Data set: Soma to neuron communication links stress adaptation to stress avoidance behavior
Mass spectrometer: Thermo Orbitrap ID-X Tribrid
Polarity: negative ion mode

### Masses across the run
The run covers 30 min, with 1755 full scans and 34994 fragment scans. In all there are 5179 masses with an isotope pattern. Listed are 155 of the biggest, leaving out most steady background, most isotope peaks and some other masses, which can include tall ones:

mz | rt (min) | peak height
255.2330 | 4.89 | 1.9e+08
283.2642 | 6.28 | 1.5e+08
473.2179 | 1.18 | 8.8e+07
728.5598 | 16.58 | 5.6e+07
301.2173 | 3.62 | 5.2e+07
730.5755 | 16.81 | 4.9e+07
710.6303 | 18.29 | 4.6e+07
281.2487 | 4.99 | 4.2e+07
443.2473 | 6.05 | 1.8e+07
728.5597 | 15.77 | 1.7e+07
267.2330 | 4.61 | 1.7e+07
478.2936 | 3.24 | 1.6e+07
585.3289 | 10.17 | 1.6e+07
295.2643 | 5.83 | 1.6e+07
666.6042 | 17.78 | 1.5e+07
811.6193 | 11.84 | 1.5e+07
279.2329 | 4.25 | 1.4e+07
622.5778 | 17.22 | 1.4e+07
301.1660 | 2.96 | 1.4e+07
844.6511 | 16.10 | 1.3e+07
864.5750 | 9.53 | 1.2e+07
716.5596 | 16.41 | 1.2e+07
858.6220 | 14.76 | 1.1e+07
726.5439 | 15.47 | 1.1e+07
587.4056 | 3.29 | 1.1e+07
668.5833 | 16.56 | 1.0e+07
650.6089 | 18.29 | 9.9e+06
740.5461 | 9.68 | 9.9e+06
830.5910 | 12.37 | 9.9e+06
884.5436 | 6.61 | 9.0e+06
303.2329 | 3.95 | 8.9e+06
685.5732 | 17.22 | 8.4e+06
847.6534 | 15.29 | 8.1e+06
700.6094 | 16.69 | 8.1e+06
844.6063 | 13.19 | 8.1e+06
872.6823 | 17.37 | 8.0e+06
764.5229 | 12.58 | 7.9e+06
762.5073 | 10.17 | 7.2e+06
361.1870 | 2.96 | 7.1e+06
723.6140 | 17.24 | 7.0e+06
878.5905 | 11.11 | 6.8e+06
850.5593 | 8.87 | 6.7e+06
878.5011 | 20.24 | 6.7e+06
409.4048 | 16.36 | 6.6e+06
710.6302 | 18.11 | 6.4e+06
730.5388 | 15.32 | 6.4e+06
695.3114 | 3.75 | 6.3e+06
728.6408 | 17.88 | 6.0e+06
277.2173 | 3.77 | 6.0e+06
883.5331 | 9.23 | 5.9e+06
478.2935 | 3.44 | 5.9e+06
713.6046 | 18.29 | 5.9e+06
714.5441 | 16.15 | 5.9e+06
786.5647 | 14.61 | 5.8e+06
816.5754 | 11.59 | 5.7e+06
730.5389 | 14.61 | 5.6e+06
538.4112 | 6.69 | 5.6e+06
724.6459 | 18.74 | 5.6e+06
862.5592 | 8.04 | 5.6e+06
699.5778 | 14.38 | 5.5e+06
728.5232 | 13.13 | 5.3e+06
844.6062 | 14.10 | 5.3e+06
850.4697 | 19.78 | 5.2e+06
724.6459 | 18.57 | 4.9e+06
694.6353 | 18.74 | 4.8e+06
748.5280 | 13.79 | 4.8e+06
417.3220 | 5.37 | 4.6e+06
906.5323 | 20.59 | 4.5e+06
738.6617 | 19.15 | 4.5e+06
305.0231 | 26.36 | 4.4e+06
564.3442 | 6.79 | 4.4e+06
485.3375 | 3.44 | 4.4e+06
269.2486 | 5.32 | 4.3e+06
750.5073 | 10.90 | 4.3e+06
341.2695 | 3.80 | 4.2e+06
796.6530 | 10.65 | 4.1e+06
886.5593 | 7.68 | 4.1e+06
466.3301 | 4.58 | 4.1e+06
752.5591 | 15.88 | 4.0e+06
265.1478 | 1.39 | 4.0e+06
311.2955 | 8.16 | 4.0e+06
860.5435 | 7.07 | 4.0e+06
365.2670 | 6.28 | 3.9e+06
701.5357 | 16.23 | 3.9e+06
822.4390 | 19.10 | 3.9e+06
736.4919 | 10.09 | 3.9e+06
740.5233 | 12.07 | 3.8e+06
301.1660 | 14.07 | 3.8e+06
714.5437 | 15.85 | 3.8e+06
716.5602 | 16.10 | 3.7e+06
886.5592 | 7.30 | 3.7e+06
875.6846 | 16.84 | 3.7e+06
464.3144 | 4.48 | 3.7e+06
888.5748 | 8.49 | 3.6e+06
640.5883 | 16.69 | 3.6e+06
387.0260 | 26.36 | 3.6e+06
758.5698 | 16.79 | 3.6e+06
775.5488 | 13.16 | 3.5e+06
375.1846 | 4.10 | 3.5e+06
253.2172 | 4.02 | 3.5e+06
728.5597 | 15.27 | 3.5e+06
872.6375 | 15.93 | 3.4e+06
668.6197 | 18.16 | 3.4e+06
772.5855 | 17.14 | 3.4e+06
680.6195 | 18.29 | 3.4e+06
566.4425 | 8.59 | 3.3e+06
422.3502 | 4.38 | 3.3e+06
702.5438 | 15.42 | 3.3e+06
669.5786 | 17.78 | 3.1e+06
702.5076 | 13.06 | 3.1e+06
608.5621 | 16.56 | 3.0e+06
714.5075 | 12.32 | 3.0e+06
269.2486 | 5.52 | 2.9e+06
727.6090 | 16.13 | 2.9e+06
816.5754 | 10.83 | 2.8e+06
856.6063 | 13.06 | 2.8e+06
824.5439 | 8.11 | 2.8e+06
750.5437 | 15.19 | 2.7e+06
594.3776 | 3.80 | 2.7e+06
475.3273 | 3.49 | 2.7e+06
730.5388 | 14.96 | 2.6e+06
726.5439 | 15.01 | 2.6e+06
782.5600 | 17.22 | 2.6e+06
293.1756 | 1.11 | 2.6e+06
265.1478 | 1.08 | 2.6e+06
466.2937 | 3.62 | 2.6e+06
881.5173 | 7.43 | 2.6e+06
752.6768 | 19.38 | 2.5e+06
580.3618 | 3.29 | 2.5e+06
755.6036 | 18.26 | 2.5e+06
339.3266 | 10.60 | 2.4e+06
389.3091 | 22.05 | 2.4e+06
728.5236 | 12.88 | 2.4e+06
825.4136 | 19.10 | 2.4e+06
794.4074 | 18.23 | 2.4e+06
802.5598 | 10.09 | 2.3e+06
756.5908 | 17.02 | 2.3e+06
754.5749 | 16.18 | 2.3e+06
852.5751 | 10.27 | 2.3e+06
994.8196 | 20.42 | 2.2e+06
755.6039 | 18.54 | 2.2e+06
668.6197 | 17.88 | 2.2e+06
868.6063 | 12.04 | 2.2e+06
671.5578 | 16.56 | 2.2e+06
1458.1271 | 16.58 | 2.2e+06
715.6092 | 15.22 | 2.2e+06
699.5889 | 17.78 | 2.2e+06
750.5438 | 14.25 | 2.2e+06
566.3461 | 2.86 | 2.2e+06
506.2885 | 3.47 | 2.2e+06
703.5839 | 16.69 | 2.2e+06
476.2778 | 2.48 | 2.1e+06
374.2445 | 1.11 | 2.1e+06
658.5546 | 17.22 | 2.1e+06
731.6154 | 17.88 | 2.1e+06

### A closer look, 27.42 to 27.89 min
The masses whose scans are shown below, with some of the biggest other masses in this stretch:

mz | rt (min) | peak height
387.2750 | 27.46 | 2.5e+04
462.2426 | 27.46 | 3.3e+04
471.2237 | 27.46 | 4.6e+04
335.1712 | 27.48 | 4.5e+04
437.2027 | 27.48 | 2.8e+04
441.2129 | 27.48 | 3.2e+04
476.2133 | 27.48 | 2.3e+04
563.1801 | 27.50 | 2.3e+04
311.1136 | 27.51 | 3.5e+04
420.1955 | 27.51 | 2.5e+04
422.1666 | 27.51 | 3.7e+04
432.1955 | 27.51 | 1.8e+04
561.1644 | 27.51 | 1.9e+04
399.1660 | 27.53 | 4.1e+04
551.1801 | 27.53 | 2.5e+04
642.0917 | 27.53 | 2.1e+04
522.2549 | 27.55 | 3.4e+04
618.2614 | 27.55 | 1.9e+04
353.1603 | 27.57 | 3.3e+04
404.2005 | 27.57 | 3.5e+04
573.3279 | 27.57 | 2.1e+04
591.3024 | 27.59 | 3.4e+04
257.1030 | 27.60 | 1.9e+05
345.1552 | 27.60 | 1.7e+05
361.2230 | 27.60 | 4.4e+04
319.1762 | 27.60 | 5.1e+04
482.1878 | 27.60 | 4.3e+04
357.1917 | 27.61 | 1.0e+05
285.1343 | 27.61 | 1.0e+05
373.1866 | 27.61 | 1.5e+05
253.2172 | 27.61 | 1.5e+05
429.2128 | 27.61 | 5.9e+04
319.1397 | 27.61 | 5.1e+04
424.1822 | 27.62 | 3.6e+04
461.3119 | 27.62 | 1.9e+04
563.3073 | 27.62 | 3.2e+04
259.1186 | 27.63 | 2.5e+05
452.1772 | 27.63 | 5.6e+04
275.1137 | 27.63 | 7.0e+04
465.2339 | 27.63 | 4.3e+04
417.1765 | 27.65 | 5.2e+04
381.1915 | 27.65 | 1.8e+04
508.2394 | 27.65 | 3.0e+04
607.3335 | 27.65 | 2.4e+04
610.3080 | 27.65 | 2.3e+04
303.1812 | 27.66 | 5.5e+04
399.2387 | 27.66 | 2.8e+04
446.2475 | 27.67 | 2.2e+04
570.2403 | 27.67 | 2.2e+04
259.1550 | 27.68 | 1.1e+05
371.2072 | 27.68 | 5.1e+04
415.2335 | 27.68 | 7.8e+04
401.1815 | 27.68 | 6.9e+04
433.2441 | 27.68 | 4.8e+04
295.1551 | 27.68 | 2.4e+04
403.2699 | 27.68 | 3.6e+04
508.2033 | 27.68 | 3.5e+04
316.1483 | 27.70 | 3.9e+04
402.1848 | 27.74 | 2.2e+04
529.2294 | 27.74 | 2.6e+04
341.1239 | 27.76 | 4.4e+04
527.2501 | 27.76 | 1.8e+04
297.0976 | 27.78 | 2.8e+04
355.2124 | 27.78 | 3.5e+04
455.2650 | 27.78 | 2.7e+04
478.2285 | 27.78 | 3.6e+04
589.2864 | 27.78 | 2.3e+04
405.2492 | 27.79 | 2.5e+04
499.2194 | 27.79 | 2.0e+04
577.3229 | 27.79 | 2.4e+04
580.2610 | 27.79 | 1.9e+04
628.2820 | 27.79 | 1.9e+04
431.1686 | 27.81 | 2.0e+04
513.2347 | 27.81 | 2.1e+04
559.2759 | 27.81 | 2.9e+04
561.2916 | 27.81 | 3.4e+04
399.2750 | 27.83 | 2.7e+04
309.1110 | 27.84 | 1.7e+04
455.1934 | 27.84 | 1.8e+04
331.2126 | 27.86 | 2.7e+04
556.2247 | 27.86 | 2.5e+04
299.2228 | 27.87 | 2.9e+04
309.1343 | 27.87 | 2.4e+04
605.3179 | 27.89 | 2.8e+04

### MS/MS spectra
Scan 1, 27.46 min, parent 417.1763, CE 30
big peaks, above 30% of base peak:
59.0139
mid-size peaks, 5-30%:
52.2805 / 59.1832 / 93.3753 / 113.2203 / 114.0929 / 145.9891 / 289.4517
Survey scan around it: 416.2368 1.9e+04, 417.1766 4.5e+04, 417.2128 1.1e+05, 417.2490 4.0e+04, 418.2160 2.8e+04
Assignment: Tentative composition C19H29O10-. Much of the strong signal is not assigned to this ion. The spectrum may be mixed.

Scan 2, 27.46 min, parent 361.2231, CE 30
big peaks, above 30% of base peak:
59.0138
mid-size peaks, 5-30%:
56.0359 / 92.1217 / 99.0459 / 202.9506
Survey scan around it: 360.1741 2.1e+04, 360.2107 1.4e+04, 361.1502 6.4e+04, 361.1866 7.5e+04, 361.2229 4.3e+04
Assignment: Composition C18H33O7-; not identified further. (p = 0.97).
Assigned peaks:
- 59.0138 = C2H3O2-
- 99.0459 = C5H7O2-

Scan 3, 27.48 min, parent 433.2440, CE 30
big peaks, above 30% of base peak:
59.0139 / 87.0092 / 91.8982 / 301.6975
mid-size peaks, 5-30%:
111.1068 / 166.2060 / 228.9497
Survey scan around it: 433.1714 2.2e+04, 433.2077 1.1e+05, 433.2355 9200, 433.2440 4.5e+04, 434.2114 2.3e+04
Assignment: Tentative composition C21H37O9-. Another ion of the same compound would help confirm this. Much of the strong signal is not assigned to this ion. The spectrum may be mixed.

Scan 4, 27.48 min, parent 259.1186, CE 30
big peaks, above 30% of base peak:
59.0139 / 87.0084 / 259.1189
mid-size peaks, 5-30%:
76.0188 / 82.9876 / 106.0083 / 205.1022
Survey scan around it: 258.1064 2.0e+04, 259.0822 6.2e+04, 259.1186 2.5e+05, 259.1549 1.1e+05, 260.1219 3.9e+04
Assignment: Tentative composition C12H19O6-. (p = 0.75).
Candidates for C12H20O6 [M-H]-, with the chance of each:
- 8-[(2S,4S)-2,4-dihydroxy-3-oxooxolan-2-yl]octanoic acid, O=C(O)CCCCCCCC1(O)OCC(O)C1=O: 11%
- not listed: 89%
Assigned peaks:
- 59.0139 = C2H3O2-
- 87.0084 = C3H3O3-
- 259.1189 = C12H19O6- (precursor)

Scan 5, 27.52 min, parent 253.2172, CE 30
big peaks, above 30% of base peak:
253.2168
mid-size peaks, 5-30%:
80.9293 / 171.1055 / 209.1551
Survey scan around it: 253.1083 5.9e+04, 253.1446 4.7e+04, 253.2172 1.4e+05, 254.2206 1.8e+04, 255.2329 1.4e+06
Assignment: Composition C16H29O2-; not identified further. (p = 0.92).
Assigned peaks:
- 209.1551 = C13H21O2- (C3H8 lost)
- 253.2168 = C16H29O2- (precursor)

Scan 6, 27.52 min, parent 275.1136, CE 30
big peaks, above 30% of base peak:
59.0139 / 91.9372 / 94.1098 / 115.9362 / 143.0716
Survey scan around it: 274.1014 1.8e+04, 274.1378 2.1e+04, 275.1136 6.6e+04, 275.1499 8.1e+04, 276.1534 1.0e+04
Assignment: Composition C12H19O7-; not identified further. (p = 0.93).
Assigned peaks:
- 59.0139 = C2H3O2-
- 143.0716 = C7H11O3-

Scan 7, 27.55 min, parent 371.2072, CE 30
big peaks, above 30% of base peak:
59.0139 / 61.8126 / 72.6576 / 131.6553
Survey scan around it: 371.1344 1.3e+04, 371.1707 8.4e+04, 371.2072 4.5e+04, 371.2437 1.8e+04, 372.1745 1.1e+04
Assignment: Tentative composition C19H31O7-. This scan alone may not settle the call. Much of the strong signal is not assigned to this ion. The spectrum may be mixed.

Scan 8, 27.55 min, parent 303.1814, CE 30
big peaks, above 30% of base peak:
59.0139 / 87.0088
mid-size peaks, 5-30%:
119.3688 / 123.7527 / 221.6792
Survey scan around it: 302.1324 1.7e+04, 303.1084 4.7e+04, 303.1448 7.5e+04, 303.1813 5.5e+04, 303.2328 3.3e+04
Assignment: Tentative composition C15H27O6-. (p = 0.60) The spectrum may be mixed.
Assigned peaks:
- 59.0139 = C2H3O2-
- 87.0088 = C3H3O3-

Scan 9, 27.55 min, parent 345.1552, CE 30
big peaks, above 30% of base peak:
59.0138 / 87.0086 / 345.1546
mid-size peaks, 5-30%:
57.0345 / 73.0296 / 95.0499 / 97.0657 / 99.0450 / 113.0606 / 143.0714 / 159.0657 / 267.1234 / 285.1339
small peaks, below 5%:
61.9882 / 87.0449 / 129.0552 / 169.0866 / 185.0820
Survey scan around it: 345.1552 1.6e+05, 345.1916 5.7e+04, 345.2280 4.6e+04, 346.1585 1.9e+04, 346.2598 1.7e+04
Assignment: Composition C16H25O8-; not identified further. (p = 0.97).
Assigned peaks:
- 57.0345 = C3H5O-
- 59.0138 = C2H3O2-
- 73.0296 = C3H5O2-
- 87.0086 = C3H3O3-
- 87.0449 = C4H7O2-
- 95.0499 = C6H7O-
- 97.0657 = C6H9O-
- 99.0450 = C5H7O2-
- 113.0606 = C6H9O2-
- 143.0714 = C7H11O3-
- 159.0657 = C7H11O4-
- 169.0866 = C9H13O3-
- 185.0820 = C9H13O4-
- 267.1234 = C14H19O5- (C2H6O3 lost)
- 285.1339 = C14H21O6- (C2H4O2 lost)
- 345.1546 = C16H25O8- (precursor)

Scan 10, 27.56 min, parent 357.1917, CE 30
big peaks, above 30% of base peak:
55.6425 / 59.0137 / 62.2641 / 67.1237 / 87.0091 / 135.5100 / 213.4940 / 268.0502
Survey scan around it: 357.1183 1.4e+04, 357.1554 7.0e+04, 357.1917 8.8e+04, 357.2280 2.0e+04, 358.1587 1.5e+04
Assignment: Tentative composition C18H29O7-. Much of the strong signal is not assigned to this ion. The spectrum may be mixed.

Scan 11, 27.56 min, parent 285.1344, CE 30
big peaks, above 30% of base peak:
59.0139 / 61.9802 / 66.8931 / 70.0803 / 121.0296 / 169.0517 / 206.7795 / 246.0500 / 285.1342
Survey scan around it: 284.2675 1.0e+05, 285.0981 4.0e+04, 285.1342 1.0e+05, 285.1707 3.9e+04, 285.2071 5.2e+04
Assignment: Composition C14H21O6-; not identified further. This scan alone may not settle the call. The spectrum may be mixed.

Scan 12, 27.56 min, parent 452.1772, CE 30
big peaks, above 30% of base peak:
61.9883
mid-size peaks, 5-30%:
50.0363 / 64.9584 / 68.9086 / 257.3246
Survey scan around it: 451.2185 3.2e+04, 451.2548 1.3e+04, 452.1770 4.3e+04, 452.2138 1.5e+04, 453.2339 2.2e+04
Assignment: Tentative formulas, best first: C18H30NO12-, score 0.14.

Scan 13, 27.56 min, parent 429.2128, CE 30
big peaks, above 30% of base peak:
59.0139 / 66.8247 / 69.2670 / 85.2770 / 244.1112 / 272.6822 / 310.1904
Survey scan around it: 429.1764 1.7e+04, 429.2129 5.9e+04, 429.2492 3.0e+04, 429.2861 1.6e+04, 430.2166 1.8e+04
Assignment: Tentative composition C21H33O9-. This scan alone may not settle the call. Much of the strong signal is not assigned to this ion. The spectrum may be mixed.

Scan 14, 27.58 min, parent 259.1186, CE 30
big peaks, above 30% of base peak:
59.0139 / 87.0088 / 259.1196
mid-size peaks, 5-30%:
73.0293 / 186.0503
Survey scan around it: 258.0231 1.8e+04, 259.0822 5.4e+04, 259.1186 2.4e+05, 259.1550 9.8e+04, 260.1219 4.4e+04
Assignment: Composition C12H19O6-; not identified further. (p = 0.99).
Assigned peaks:
- 59.0139 = C2H3O2-
- 73.0293 = C3H5O2-
- 87.0088 = C3H3O3-
- 259.1196 = C12H19O6- (precursor)

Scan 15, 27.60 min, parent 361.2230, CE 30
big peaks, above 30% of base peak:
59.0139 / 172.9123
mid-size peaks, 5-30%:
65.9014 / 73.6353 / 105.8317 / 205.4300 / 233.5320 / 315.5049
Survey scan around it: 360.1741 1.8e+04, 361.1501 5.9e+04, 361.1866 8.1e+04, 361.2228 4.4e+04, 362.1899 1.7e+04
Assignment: Composition C18H33O7-; not identified further. Much of the strong signal is not assigned to this ion. The spectrum may be mixed.

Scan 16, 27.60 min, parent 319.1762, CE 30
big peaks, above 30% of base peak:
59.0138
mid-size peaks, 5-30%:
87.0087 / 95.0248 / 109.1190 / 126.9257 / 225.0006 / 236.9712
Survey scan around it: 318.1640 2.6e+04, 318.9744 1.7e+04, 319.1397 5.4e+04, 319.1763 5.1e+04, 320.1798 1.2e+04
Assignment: Composition C15H27O7-; not identified further. Another ion of the same compound would help confirm this. (p = 0.92).
Assigned peaks:
- 59.0138 = C2H3O2-
- 87.0087 = C3H3O3-

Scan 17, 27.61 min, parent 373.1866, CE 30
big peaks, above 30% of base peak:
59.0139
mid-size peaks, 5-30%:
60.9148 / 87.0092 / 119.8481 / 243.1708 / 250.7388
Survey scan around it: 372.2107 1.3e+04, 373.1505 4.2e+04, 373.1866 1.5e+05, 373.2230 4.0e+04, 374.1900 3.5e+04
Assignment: Tentative composition C18H29O8-. (p = 0.65).
Assigned peaks:
- 59.0139 = C2H3O2-
- 87.0092 = C3H3O3-

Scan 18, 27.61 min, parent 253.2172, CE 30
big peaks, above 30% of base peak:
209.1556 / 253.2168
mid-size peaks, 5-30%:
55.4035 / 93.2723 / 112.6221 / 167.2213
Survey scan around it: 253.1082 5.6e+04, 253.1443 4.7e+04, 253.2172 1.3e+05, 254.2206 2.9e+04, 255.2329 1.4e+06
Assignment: Composition C16H29O2-; not identified further. This scan alone may not settle the call.

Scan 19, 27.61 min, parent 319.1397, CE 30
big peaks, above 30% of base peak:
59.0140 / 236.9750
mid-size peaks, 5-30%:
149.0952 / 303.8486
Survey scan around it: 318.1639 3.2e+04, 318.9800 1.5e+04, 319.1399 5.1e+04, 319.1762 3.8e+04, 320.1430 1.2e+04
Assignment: Tentative composition C14H23O8-. (p = 0.87) The spectrum may be mixed.
Assigned peaks:
- 59.0140 = C2H3O2-

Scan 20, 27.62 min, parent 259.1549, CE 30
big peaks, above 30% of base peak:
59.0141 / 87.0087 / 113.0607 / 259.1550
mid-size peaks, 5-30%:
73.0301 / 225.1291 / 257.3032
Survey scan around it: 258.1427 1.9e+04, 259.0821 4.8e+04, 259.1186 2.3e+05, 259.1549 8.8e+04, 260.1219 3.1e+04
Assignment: Composition C13H23O5-; not identified further. (p = 0.99).
Assigned peaks:
- 59.0141 = C2H3O2-
- 73.0301 = C3H5O2-
- 87.0087 = C3H3O3-
- 113.0607 = C6H9O2-
- 259.1550 = C13H23O5- (precursor)

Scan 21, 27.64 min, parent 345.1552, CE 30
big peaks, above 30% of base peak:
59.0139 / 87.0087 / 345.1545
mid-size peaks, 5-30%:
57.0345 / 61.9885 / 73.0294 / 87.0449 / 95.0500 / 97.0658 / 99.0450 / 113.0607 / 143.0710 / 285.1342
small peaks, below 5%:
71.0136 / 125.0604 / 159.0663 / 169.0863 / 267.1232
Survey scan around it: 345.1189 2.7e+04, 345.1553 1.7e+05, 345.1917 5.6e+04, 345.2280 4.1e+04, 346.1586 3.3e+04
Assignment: Composition C16H25O8-; not identified further. (p = 0.97).
Assigned peaks:
- 57.0345 = C3H5O-
- 59.0139 = C2H3O2-
- 71.0136 = C3H3O2-
- 73.0294 = C3H5O2-
- 87.0087 = C3H3O3-
- 87.0449 = C4H7O2-
- 95.0500 = C6H7O-
- 97.0658 = C6H9O-
- 99.0450 = C5H7O2-
- 113.0607 = C6H9O2-
- 143.0710 = C7H11O3-
- 159.0663 = C7H11O4-
- 267.1232 = C14H19O5- (C2H6O3 lost)
- 285.1342 = C14H21O6- (C2H4O2 lost)
- 345.1545 = C16H25O8- (precursor)

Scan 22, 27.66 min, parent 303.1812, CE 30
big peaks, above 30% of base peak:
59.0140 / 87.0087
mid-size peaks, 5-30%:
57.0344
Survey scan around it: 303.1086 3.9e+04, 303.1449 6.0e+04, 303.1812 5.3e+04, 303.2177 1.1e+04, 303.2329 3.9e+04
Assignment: Composition C15H27O6-; not identified further. (p = 0.98).
Assigned peaks:
- 57.0344 = C3H5O-
- 59.0140 = C2H3O2-
- 87.0087 = C3H3O3-

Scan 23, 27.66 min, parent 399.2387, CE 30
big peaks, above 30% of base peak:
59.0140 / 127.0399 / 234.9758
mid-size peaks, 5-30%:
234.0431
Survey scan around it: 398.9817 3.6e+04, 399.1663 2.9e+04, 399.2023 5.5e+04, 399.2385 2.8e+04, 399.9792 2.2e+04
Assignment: Composition C21H35O7-; not identified further. (p = 0.94).
Assigned peaks:
- 59.0140 = C2H3O2-
- 127.0399 = C6H7O3-

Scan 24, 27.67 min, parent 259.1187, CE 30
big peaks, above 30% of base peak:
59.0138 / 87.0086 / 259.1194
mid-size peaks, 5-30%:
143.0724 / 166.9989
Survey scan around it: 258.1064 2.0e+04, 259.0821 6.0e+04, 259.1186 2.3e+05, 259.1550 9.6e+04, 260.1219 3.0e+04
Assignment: Composition C12H19O6-; not identified further. (p = 0.97).
Candidates for C12H20O6 [M-H]-, with the chance of each:
- 8-[(2S,4S)-2,4-dihydroxy-3-oxooxolan-2-yl]octanoic acid, O=C(O)CCCCCCCC1(O)OCC(O)C1=O: 17%
- not listed: 83%
Assigned peaks:
- 59.0138 = C2H3O2-
- 87.0086 = C3H3O3-
- 143.0724 = C7H11O3-
- 259.1194 = C12H19O6- (precursor)

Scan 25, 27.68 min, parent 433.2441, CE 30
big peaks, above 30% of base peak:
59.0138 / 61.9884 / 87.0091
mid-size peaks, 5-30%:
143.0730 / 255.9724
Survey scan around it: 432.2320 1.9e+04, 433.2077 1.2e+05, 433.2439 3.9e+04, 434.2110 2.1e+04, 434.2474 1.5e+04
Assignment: Composition C21H37O9-; not identified further. Another ion of the same compound would help confirm this. (p = 0.91).
Assigned peaks:
- 59.0138 = C2H3O2-
- 87.0091 = C3H3O3-

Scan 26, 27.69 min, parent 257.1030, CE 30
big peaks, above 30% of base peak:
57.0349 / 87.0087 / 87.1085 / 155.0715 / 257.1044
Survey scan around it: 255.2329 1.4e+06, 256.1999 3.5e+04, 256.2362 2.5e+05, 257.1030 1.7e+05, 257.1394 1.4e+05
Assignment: Composition C12H17O6-; not identified further. (p = 0.92).
Assigned peaks:
- 57.0349 = C3H5O-
- 87.0087 = C3H3O3-
- 155.0715 = C8H11O3-
- 257.1044 = C12H17O6- (precursor)

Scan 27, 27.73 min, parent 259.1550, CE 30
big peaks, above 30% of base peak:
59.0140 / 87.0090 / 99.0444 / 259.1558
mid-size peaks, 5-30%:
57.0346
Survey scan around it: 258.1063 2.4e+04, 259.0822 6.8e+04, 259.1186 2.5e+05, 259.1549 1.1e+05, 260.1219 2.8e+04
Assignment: Composition C13H23O5-; not identified further. (p = 1.00).
Assigned peaks:
- 57.0346 = C3H5O-
- 59.0140 = C2H3O2-
- 87.0090 = C3H3O3-
- 99.0444 = C5H7O2-
- 259.1558 = C13H23O5- (precursor)

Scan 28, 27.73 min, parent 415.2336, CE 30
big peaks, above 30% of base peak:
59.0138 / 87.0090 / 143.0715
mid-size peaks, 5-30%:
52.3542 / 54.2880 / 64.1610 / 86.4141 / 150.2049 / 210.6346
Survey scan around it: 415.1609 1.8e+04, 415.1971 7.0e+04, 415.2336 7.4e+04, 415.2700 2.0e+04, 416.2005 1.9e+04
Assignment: Composition C21H35O8-; not identified further. (p = 0.98) The spectrum may be mixed.
Assigned peaks:
- 59.0138 = C2H3O2-
- 87.0090 = C3H3O3-
- 143.0715 = C7H11O3-

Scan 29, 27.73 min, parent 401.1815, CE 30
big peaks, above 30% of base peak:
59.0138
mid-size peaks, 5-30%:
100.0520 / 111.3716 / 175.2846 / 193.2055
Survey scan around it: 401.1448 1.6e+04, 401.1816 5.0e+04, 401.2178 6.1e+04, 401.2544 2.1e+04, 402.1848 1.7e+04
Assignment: Tentative composition C19H29O9-. (p = 0.53) The spectrum may be mixed.
Assigned peaks:
- 59.0138 = C2H3O2-

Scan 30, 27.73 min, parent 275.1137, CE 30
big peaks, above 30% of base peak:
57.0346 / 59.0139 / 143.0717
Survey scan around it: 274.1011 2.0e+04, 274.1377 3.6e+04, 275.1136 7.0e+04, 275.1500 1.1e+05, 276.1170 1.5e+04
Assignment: Composition C12H19O7-; not identified further. This scan alone may not settle the call. (p = 0.97) The spectrum may be mixed.
Assigned peaks:
- 57.0346 = C3H5O-
- 59.0139 = C2H3O2-
- 143.0717 = C7H11O3-

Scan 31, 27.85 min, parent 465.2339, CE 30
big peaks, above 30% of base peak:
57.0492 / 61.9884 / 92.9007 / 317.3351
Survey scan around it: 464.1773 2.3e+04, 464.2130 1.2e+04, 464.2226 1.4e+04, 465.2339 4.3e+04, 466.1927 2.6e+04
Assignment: Tentative composition C21H37O11-. Another ion of the same compound would help confirm this. Much of the strong signal is not assigned to this ion.

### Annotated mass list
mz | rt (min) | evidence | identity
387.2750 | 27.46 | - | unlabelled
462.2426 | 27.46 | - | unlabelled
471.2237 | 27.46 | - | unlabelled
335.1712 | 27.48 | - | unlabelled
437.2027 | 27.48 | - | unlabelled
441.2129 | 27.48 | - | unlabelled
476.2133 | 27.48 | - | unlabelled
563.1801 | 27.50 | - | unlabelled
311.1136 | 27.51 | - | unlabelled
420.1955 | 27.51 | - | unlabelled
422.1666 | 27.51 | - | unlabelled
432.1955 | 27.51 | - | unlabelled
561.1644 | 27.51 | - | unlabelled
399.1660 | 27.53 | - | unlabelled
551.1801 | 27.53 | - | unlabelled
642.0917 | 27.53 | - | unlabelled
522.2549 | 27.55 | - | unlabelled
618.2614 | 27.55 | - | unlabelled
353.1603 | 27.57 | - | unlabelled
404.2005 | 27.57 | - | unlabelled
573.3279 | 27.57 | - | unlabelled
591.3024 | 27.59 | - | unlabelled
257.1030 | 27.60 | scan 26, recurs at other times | C12H17O6- (perhaps background, or a peak's tail)
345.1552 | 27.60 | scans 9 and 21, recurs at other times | C16H25O8- (perhaps background, or a peak's tail)
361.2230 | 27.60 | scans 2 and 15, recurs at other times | C18H33O7- (perhaps background, or a peak's tail)
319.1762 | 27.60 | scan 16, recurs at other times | probably C15H27O7- (perhaps background, or a peak's tail)
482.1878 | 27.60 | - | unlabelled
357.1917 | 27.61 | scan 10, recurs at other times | tentatively C18H29O7- (the spectrum may be mixed) (perhaps background, or a peak's tail)
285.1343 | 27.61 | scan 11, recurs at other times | probably C14H21O6- (the spectrum may be mixed) (perhaps background, or a peak's tail)
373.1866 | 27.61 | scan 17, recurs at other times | tentatively C18H29O8- (perhaps background, or a peak's tail)
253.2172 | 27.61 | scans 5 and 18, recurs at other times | C16H29O2- (perhaps background, or a peak's tail)
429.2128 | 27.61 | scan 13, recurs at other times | tentatively C21H33O9- (the spectrum may be mixed) (perhaps background, or a peak's tail)
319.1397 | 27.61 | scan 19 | tentatively C14H23O8- (the spectrum may be mixed)
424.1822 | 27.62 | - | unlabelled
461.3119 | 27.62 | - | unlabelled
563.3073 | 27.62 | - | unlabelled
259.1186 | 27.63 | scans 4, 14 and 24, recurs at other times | tentatively C12H19O6- (perhaps background, or a peak's tail)
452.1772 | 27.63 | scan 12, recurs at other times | unlabelled (perhaps background, or a peak's tail)
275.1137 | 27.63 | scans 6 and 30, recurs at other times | C12H19O7- (perhaps background, or a peak's tail)
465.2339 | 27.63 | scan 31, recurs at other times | tentatively C21H37O11- (the spectrum may be mixed) (perhaps background, or a peak's tail)
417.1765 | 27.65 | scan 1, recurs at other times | tentatively C19H29O10- (the spectrum may be mixed) (perhaps background, or a peak's tail)
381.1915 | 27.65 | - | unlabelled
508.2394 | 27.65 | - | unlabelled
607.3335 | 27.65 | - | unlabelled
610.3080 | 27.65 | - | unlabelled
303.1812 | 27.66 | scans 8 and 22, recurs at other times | tentatively C15H27O6- (the spectrum may be mixed) (perhaps background, or a peak's tail)
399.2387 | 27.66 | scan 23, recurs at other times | C21H35O7- (perhaps background, or a peak's tail)
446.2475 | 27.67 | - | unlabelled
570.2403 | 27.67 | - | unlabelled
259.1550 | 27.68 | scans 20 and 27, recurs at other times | C13H23O5- (perhaps background, or a peak's tail)
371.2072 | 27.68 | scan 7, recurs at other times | tentatively C19H31O7- (the spectrum may be mixed) (perhaps background, or a peak's tail)
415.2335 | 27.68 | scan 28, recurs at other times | C21H35O8- (the spectrum may be mixed) (perhaps background, or a peak's tail)
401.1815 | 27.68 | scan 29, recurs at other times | tentatively C19H29O9- (the spectrum may be mixed) (perhaps background, or a peak's tail)
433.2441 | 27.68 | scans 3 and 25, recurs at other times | tentatively C21H37O9- (the spectrum may be mixed) (perhaps background, or a peak's tail)
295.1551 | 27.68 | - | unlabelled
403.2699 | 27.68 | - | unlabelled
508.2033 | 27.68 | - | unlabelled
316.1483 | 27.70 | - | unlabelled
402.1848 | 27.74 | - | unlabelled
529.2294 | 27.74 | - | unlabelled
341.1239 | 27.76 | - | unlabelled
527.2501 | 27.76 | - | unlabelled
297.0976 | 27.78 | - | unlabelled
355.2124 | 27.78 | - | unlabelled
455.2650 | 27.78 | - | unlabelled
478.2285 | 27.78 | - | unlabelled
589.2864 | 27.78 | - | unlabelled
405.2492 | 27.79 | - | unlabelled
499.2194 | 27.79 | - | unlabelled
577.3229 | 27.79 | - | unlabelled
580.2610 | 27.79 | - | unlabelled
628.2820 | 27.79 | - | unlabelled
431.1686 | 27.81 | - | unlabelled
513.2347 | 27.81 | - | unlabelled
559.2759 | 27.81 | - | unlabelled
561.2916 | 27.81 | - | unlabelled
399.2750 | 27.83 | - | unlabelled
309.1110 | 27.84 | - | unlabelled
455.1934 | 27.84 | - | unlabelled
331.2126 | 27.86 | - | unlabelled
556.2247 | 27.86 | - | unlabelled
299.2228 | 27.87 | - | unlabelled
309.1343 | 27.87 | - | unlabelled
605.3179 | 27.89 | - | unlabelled